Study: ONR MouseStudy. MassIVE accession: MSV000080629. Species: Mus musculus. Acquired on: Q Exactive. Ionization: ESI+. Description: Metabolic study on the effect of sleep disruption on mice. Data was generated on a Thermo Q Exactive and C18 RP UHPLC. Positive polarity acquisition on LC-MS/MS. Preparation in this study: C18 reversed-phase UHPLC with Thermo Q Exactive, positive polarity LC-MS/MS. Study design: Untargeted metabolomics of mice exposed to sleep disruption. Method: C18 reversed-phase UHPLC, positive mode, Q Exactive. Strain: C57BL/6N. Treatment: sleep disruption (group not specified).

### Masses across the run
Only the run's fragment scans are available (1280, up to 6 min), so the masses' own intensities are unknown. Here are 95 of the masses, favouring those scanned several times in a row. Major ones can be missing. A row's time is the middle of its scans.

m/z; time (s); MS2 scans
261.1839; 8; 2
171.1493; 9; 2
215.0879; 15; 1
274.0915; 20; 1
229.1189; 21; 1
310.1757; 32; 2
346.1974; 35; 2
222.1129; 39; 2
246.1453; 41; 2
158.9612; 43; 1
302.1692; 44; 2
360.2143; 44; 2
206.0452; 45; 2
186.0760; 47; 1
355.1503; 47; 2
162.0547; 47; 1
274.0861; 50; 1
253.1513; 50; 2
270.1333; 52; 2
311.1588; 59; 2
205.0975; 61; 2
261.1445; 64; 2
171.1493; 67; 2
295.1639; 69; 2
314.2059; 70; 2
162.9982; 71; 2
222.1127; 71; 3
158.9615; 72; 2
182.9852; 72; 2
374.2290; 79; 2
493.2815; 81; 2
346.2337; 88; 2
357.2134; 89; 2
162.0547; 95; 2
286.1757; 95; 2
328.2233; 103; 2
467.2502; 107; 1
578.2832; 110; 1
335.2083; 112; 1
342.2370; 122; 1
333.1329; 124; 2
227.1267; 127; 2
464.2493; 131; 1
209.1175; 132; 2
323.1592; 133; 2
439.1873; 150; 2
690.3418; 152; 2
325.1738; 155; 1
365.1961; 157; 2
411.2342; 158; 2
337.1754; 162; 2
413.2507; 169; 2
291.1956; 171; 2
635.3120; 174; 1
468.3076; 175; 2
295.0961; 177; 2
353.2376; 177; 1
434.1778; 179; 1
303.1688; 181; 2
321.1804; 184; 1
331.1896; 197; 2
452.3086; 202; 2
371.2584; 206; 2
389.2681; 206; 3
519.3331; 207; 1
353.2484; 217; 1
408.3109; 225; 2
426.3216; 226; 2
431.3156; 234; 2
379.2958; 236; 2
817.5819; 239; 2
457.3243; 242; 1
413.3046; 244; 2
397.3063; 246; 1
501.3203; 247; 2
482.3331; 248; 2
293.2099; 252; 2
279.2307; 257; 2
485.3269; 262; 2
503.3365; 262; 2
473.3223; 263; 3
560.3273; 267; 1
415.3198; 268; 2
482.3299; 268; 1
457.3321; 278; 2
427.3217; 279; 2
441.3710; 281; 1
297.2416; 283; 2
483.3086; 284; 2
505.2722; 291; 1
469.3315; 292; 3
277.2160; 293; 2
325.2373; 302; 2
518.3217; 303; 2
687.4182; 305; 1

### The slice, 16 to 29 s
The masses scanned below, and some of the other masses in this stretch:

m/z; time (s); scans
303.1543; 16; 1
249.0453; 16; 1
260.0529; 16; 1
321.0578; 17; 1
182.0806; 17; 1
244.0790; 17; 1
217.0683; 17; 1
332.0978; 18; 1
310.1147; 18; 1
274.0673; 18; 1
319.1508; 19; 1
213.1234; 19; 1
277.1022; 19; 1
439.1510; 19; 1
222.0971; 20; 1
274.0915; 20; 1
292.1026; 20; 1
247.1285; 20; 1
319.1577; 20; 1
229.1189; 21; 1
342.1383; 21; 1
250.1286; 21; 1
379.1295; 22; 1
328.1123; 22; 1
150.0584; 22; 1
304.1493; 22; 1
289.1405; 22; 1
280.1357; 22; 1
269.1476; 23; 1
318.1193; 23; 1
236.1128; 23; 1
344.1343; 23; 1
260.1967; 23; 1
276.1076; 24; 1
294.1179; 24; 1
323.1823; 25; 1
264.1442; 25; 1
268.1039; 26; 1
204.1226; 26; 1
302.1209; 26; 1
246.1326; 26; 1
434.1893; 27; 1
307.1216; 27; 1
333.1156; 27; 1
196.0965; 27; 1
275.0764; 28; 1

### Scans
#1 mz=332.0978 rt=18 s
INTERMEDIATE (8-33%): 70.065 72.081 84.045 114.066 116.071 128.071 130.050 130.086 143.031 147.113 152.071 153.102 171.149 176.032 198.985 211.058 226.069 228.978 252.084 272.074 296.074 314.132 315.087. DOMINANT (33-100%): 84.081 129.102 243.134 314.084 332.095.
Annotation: Tentative composition C11H19NNaO9+.
Peaks:
- 70.065 = C4H8N+
- 72.081 = C4H10N+
- 84.045 = C4H6NO+
- 84.081 = C5H10N+
- 116.071 = C5H10NO2+
- 128.071 = C6H10NO2+
- 130.050 = C5H8NO3+
- 130.086 = C6H12NO2+
- 143.031 = C4H8NaO4+
- 152.071 = C8H10NO2+
- 198.985 = C5H4NaO7+
- 211.058 = C8H12NaO5+
- 226.069 = C8H13NNaO5+
- 252.084 = C10H15NNaO5+
- 272.074 = C9H15NNaO7+
- 314.084 = C11H17NNaO8+
- 332.095 = C11H19NNaO9+ (precursor)

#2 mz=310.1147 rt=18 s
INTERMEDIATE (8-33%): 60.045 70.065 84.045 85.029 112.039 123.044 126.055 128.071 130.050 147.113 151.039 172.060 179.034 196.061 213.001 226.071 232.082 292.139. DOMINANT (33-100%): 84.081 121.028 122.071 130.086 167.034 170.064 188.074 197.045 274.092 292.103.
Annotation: [M+H]+ of C11H19NO9; a weak lead is N-acetylneuraminate, CC(=O)NC1C(O)CC(O)(C(=O)O)OC1C(O)C(O)CO or something close to it.
Peaks:
- 60.045 = C2H6NO+
- 70.065 = C4H8N+
- 84.045 = C4H6NO+
- 84.081 = C5H10N+
- 85.029 = C4H5O2+
- 112.039 = C5H6NO2+
- 121.028 = C7H5O2+
- 123.044 = C7H7O2+
- 126.055 = C6H8NO2+
- 128.071 = C6H10NO2+
- 130.050 = C5H8NO3+
- 130.086 = C6H12NO2+
- 151.039 = C8H7O3+
- 167.034 = C8H7O4+
- 172.060 = C7H10NO4+
- 179.034 = C9H7O4+
- 196.061 = C9H10NO4+
- 197.045 = C9H9O5+
- 226.071 = C10H12NO5+
- 232.082 = C9H14NO6+
- 274.092 = C11H16NO7+
- 292.103 = C11H18NO8+
Structure candidates for C11H19NO9 [M+H]+, most likely first:
- 11% N-acetylneuraminate, CC(=O)NC1C(O)CC(O)(C(=O)O)OC1C(O)C(O)CO
- 9% Aceneuramic acid, CC(=O)NC(C(O)CC(=O)C(=O)O)C(O)C(O)C(O)CO
- 3% CC(=O)NC1C(C(=O)O)OC(C(O)C(O)CO)C(O)C1O
- 77% other

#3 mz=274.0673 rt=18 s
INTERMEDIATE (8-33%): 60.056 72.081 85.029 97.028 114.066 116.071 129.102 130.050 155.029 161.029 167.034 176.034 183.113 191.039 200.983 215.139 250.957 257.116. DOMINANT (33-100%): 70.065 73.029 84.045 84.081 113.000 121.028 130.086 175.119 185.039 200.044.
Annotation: Fragments with one fitting formula: 130.050 C5H8NO3+, 116.071 C5H10NO2+, 85.029 C4H5O2+, 84.081 C5H10N+, 84.045 C4H6NO+, 73.029 C3H5O2+, 72.081 C4H10N+, 70.065 C4H8N+.

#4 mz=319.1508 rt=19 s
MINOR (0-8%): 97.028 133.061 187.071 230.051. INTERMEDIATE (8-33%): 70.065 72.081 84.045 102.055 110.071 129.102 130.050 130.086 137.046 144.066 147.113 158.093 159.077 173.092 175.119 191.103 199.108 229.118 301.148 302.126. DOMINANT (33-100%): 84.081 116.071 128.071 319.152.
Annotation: Tentative composition C13H23N2O7+. This spectrum alone may not be enough to confirm it.
Peaks:
- 70.065 = C4H8N+
- 72.081 = C4H10N+
- 84.045 = C4H6NO+
- 84.081 = C5H10N+
- 97.028 = C5H5O2+
- 102.055 = C4H8NO2+
- 116.071 = C5H10NO2+
- 128.071 = C6H10NO2+
- 129.102 = C6H13N2O+
- 130.050 = C5H8NO3+
- 130.086 = C6H12NO2+
- 133.061 = C4H9N2O3+
- 144.066 = C6H10NO3+
- 147.113 = C6H15N2O2+
- 159.077 = C6H11N2O3+
- 173.092 = C7H13N2O3+
- 187.071 = C7H11N2O4+
- 191.103 = C7H15N2O4+
- 199.108 = C9H15N2O3+
- 229.118 = C10H17N2O4+
- 319.152 = C13H23N2O7+ (precursor)

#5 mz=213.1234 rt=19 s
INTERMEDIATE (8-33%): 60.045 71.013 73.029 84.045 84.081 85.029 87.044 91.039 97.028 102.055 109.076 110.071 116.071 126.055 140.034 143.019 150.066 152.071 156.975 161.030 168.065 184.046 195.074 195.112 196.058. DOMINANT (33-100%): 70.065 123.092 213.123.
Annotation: Precursor loses H2O to 195.112, C2H7N to 168.065, C5H7NO3 to 84.081. Fragments with one fitting formula: 140.034 C6H6NO3+, 123.092 C7H11N2+, 116.071 C5H10NO2+, 109.076 C6H9N2+, 102.055 C4H8NO2+, 91.039 C3H7O3+, 87.044 C4H7O2+, 85.029 C4H5O2+, 84.081 C5H10N+, 84.045 C4H6NO+, 73.029 C3H5O2+, 71.013 C3H3O2+, 70.065 C4H8N+, 60.045 C2H6NO+.

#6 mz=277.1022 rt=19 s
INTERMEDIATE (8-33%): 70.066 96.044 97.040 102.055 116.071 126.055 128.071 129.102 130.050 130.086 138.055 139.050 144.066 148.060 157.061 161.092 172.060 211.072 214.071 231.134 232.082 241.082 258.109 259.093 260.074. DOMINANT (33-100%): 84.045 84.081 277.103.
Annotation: [M+H]+ of C10H16N2O7; a weak lead is .gamma.-Glutamyl-L-glutamic Acid, NC(CCC(=O)NC(CCC(=O)O)C(=O)O)C(=O)O or something close to it. Class: Carboxylic acids and derivatives.
Peaks:
- 70.066 = C4H8N+
- 84.045 = C4H6NO+
- 84.081 = C5H10N+
- 96.044 = C5H6NO+
- 97.040 = C4H5N2O+
- 102.055 = C4H8NO2+
- 116.071 = C5H10NO2+
- 126.055 = C6H8NO2+
- 128.071 = C6H10NO2+
- 129.102 = C6H13N2O+
- 130.050 = C5H8NO3+
- 130.086 = C6H12NO2+
- 138.055 = C7H8NO2+
- 139.050 = C6H7N2O2+
- 144.066 = C6H10NO3+
- 148.060 = C5H10NO4+
- 157.061 = C6H9N2O3+
- 161.092 = C6H13N2O3+
- 172.060 = C7H10NO4+
- 211.072 = C9H11N2O4+
- 214.071 = C9H12NO5+
- 232.082 = C9H14NO6+
- 241.082 = C10H13N2O5+
- 259.093 = C10H15N2O6+
- 277.103 = C10H17N2O7+ (precursor)
Structure candidates for C10H16N2O7 [M+H]+, most likely first:
- 35% .gamma.-Glutamyl-L-glutamic Acid, NC(CCC(=O)NC(CCC(=O)O)C(=O)O)C(=O)O
- 6% Glu-glu, NC(CCC(=O)O)C(=O)NC(CCC(=O)O)C(=O)O
- 4% 2-[(4-amino-1-carboxy-4-oxobutyl)amino]pentanedioic acid, NC(=O)CCC(NC(CCC(=O)O)C(=O)O)C(=O)O
- 55% other

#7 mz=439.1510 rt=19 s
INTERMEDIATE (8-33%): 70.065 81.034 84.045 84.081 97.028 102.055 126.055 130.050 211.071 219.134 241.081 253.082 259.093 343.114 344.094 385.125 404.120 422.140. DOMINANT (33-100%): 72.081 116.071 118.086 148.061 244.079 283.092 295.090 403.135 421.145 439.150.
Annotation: Fragments with one fitting formula: 130.050 C5H8NO3+, 126.055 C6H8NO2+, 118.086 C5H12NO2+, 116.071 C5H10NO2+, 102.055 C4H8NO2+, 84.081 C5H10N+, 84.045 C4H6NO+, 81.034 C5H5O+, 72.081 C4H10N+, 70.065 C4H8N+.

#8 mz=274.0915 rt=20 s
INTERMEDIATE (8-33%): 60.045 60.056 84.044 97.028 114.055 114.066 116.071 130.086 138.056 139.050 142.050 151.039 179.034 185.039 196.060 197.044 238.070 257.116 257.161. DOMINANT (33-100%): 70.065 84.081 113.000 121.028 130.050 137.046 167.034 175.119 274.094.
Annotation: Appears at about the same time as scan 2, and the two masses fit one molecule, C11H19NO9, as [M+H]+ there and [M+H-2H2O]+ here. From this scan alone: Tentative composition C9H17NNaO7+. Another ion of the same compound would help confirm this.
Peaks:
- 60.045 = C2H6NO+
- 70.065 = C4H8N+
- 84.044 = C4H6NO+
- 84.081 = C5H10N+
- 97.028 = C5H5O2+
- 114.055 = C5H8NO2+
- 116.071 = C5H10NO2+
- 121.028 = C7H5O2+
- 130.050 = C5H8NO3+
- 130.086 = C6H12NO2+
- 138.056 = C7H8NO2+
- 142.050 = C6H8NO3+
- 151.039 = C8H7O3+
- 167.034 = C8H7O4+
- 179.034 = C9H7O4+
- 196.060 = C9H10NO4+
- 197.044 = C9H9O5+

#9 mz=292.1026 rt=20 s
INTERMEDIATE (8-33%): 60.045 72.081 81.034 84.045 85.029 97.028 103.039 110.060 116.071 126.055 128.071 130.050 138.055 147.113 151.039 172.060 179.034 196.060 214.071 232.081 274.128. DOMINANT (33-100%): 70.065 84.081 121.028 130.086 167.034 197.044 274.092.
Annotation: Appears at about the same time as scan 2, and the two masses fit one molecule, C11H19NO9, as [M+H]+ there and [M+H-H2O]+ here. So this ion is probably C11H18NO8+.
Peaks:
- 60.045 = C2H6NO+
- 70.065 = C4H8N+
- 72.081 = C4H10N+
- 81.034 = C5H5O+
- 84.045 = C4H6NO+
- 84.081 = C5H10N+
- 85.029 = C4H5O2+
- 97.028 = C5H5O2+
- 103.039 = C4H7O3+
- 110.060 = C6H8NO+
- 116.071 = C5H10NO2+
- 121.028 = C7H5O2+
- 126.055 = C6H8NO2+
- 128.071 = C6H10NO2+
- 130.050 = C5H8NO3+
- 130.086 = C6H12NO2+
- 138.055 = C7H8NO2+
- 151.039 = C8H7O3+
- 167.034 = C8H7O4+
- 172.060 = C7H10NO4+
- 179.034 = C9H7O4+
- 196.060 = C9H10NO4+
- 197.044 = C9H9O5+
- 214.071 = C9H12NO5+
- 232.081 = C9H14NO6+
- 274.092 = C11H16NO7+

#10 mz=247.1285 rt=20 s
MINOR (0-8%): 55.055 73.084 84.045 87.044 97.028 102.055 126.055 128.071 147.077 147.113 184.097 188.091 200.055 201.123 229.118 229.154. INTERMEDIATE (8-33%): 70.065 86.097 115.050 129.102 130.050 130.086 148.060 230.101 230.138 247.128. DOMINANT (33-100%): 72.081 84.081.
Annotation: Ion C10H19N2O5+, likely [M+H]+ of C10H18N2O5; structure open. A better scan would help confirm this.
Peaks:
- 55.055 = C4H7+
- 70.065 = C4H8N+
- 72.081 = C4H10N+
- 84.045 = C4H6NO+
- 84.081 = C5H10N+
- 86.097 = C5H12N+
- 87.044 = C4H7O2+
- 97.028 = C5H5O2+
- 102.055 = C4H8NO2+
- 115.050 = C4H7N2O2+
- 128.071 = C6H10NO2+
- 129.102 = C6H13N2O+
- 130.050 = C5H8NO3+
- 130.086 = C6H12NO2+
- 147.077 = C5H11N2O3+
- 147.113 = C6H15N2O2+
- 148.060 = C5H10NO4+
- 184.097 = C9H14NO3+
- 188.091 = C8H14NO4+
- 201.123 = C9H17N2O3+
- 229.118 = C10H17N2O4+
- 230.101 = C10H16NO5+
- 247.128 = C10H19N2O5+ (precursor)

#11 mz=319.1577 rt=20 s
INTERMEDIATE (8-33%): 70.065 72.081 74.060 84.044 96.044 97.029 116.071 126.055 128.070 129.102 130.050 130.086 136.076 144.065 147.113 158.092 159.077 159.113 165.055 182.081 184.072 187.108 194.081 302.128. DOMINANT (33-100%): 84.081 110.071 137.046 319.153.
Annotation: Fragments with one fitting formula: 147.113 C6H15N2O2+, 129.102 C6H13N2O+, 116.071 C5H10NO2+, 84.081 C5H10N+, 84.044 C4H6NO+, 74.060 C3H8NO+, 72.081 C4H10N+, 70.065 C4H8N+.

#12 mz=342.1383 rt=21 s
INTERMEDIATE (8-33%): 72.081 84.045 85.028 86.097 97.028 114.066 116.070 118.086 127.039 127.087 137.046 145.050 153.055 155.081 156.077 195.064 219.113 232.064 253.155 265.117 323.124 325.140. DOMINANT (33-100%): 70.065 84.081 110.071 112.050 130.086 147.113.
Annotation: Ion C12H24NO10+, likely [M+H]+ of C12H23NO10; structure open. A better scan would help confirm this.
Peaks:
- 70.065 = C4H8N+
- 72.081 = C4H10N+
- 84.045 = C4H6NO+
- 84.081 = C5H10N+
- 85.028 = C4H5O2+
- 86.097 = C5H12N+
- 97.028 = C5H5O2+
- 116.070 = C5H10NO2+
- 118.086 = C5H12NO2+
- 127.039 = C6H7O3+
- 130.086 = C6H12NO2+
- 145.050 = C6H9O4+
- 153.055 = C8H9O3+
- 195.064 = C10H11O4+
Structure candidates for C12H23NO10 [M+H]+, most likely first:
- 6% Trehalosamine, NC1C(OC2OC(CO)C(O)C(O)C2O)OC(CO)C(O)C1O
- 3% NC1C(O)C(CO)OC(OC2C(O)OC(CO)C(O)C2O)C1O
- 3% NC1C(OC2(CO)OC(CO)C(O)C2O)OC(CO)C(O)C1O
- 88% other

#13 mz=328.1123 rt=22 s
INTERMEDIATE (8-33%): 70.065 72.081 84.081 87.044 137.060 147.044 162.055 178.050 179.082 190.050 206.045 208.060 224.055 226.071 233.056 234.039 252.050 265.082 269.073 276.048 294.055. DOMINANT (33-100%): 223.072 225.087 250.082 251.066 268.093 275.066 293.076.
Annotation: Likely metal adduct ion.

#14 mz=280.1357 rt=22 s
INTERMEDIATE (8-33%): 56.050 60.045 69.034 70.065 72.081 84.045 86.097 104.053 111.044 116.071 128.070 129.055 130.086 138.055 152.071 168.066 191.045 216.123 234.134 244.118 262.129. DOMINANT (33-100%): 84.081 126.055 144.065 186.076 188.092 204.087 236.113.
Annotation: Fragments with one fitting formula: 116.071 C5H10NO2+, 86.097 C5H12N+, 84.081 C5H10N+, 84.045 C4H6NO+, 72.081 C4H10N+, 70.065 C4H8N+, 69.034 C4H5O+, 60.045 C2H6NO+, 56.050 C3H6N+.

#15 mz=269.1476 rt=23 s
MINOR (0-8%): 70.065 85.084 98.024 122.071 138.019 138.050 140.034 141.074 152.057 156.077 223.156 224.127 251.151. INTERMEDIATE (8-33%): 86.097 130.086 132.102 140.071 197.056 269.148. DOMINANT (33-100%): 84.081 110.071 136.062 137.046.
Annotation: Fragments with one fitting formula: 86.097 C5H12N+, 84.081 C5H10N+.

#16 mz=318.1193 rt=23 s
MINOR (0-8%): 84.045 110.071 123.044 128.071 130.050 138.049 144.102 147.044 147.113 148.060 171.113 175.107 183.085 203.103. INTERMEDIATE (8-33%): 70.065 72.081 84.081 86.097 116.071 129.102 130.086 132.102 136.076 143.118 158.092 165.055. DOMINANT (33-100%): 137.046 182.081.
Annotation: Fragments with one fitting formula: 116.071 C5H10NO2+, 86.097 C5H12N+, 84.081 C5H10N+, 72.081 C4H10N+, 70.065 C4H8N+.

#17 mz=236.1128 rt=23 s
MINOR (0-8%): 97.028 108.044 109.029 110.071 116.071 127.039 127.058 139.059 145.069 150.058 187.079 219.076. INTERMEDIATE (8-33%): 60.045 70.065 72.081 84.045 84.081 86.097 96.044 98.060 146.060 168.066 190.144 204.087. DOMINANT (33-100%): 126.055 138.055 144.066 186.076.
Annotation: Likely Methyl 2-acetamido-2-deoxy-glucopyranoside, COC1OC(CO)C(O)C(O)C1NC(C)=O or a close isomer (C9H17NO6, [M+H]+). Class: Organooxygen compounds.
Peaks:
- 60.045 = C2H6NO+
- 70.065 = C4H8N+
- 72.081 = C4H10N+
- 84.045 = C4H6NO+
- 84.081 = C5H10N+
- 86.097 = C5H12N+
- 96.044 = C5H6NO+
- 97.028 = C5H5O2+
- 98.060 = C5H8NO+
- 108.044 = C6H6NO+
- 116.071 = C5H10NO2+
- 126.055 = C6H8NO2+
- 127.039 = C6H7O3+
- 138.055 = C7H8NO2+
- 144.066 = C6H10NO3+
- 146.060 = C9H8NO+
- 168.066 = C8H10NO3+
- 186.076 = C8H12NO4+
- 204.087 = C8H14NO5+
Structure candidates for C9H17NO6 [M+H]+, most likely first:
- 29% Methyl 2-acetamido-2-deoxy-glucopyranoside, COC1OC(CO)C(O)C(O)C1NC(C)=O
- 4% COC1OC(CO)C(O)C(NC(C)=O)C1O
- 3% COC1OC(C(O)CO)C(O)C1NC(C)=O
- 64% other

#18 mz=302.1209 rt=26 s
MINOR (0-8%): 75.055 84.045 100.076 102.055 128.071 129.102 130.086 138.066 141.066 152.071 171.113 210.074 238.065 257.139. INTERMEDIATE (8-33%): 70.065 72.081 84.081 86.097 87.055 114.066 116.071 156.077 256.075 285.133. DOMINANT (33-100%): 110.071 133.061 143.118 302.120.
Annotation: Tentative composition C11H21NNaO7+. Another ion of the same compound would help confirm this.

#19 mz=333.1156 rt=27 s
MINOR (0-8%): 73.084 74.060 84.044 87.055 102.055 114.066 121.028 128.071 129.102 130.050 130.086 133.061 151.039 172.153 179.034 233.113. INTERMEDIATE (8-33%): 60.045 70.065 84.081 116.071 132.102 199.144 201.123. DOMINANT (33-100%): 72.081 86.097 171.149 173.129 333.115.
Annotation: Fragments with one fitting formula: 130.050 C5H8NO3+, 128.071 C6H10NO2+, 116.071 C5H10NO2+, 102.055 C4H8NO2+, 86.097 C5H12N+, 84.081 C5H10N+, 84.044 C4H6NO+, 72.081 C4H10N+, 70.065 C4H8N+, 60.045 C2H6NO+. Candidate ion formulas, none certain: C12H22N4O3PS+ 0.09.

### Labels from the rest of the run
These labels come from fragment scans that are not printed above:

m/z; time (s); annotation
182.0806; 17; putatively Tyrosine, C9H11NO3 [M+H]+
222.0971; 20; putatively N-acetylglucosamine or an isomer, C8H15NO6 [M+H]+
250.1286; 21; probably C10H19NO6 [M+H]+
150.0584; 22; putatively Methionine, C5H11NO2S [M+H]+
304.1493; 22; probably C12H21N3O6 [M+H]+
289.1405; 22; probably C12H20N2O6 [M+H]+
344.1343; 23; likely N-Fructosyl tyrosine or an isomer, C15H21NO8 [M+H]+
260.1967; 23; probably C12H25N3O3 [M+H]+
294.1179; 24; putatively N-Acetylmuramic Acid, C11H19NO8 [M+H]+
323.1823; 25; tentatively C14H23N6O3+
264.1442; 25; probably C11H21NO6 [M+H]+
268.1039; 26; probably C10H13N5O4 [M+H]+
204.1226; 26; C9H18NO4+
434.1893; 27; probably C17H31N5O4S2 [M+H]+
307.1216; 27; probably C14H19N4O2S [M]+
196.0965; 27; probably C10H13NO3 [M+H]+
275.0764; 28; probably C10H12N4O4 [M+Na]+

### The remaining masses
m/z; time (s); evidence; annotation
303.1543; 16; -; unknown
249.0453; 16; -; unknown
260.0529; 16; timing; probably [M+K]+ of the molecule that gives 222.0971 (putatively N-acetylglucosamine or an isomer)
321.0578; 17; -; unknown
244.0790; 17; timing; probably [M+Na]+ of the molecule that gives 222.0971 (putatively N-acetylglucosamine or an isomer)
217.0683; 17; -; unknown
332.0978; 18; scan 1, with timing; probably [M+Na]+ of the molecule that gives 310.1147 (tentatively N-acetylneuraminate or an isomer)
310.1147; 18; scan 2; tentatively N-acetylneuraminate or an isomer, C11H19NO9 [M+H]+
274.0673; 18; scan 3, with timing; probably [M+K]+ of the molecule that gives 236.1128 (likely Methyl 2-acetamido-2-deoxy-glucopyranoside or an isomer)
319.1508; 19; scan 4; tentatively C13H23N2O7+
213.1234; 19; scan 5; unknown
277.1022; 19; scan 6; tentatively .gamma.-Glutamyl-L-glutamic Acid or an isomer, C10H16N2O7 [M+H]+
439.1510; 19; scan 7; unknown
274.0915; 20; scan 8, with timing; tentatively C9H17NNaO7+, though it may just be [M+H-2H2O]+ of the molecule that gives 310.1147 (tentatively N-acetylneuraminate or an isomer)
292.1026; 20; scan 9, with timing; probably [M+H-H2O]+ of the molecule that gives 310.1147 (tentatively N-acetylneuraminate or an isomer)
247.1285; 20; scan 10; probably C10H18N2O5 [M+H]+
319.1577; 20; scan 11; unknown
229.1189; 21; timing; probably [M+H-H2O]+ of the molecule that gives 247.1285 (C10H18N2O5)
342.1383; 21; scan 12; probably C12H23NO10 [M+H]+
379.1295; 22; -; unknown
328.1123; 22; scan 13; probably a metal adduct ion
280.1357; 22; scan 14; unknown
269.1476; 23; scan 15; unknown
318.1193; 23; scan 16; unknown
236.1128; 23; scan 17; likely Methyl 2-acetamido-2-deoxy-glucopyranoside or an isomer, C9H17NO6 [M+H]+
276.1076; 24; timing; probably [M+H-H2O]+ of the molecule that gives 294.1179 (putatively N-Acetylmuramic Acid)
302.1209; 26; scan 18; tentatively C11H21NNaO7+
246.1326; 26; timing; probably [M+H-H2O]+ of the molecule that gives 264.1442 (C11H21NO6)
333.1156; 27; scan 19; unknown

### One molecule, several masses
- At 18 s, 3 masses probably come from one molecule, tentatively N-acetylneuraminate or an isomer (C11H19NO9): 310.1147 [M+H]+, 332.0978 [M+Na]+ and 292.1026 [M+H-H2O]+.
- At 20 s, 3 masses probably come from one molecule, putatively N-acetylglucosamine or an isomer (C8H15NO6): 222.0971 [M+H]+, 244.0790 [M+Na]+ and 260.0529 [M+K]+.
- At 20 s, 2 masses probably come from one molecule, C10H18N2O5: 247.1285 [M+H]+ and 229.1189 [M+H-H2O]+.
- At 23 s, 2 masses probably come from one molecule, likely Methyl 2-acetamido-2-deoxy-glucopyranoside or an isomer (C9H17NO6): 236.1128 [M+H]+ and 274.0673 [M+K]+.
- At 24 s, 2 masses probably come from one molecule, putatively N-Acetylmuramic Acid (C11H19NO8): 294.1179 [M+H]+ and 276.1076 [M+H-H2O]+.
- At 25 s, 2 masses probably come from one molecule, C11H21NO6: 264.1442 [M+H]+ and 246.1326 [M+H-H2O]+.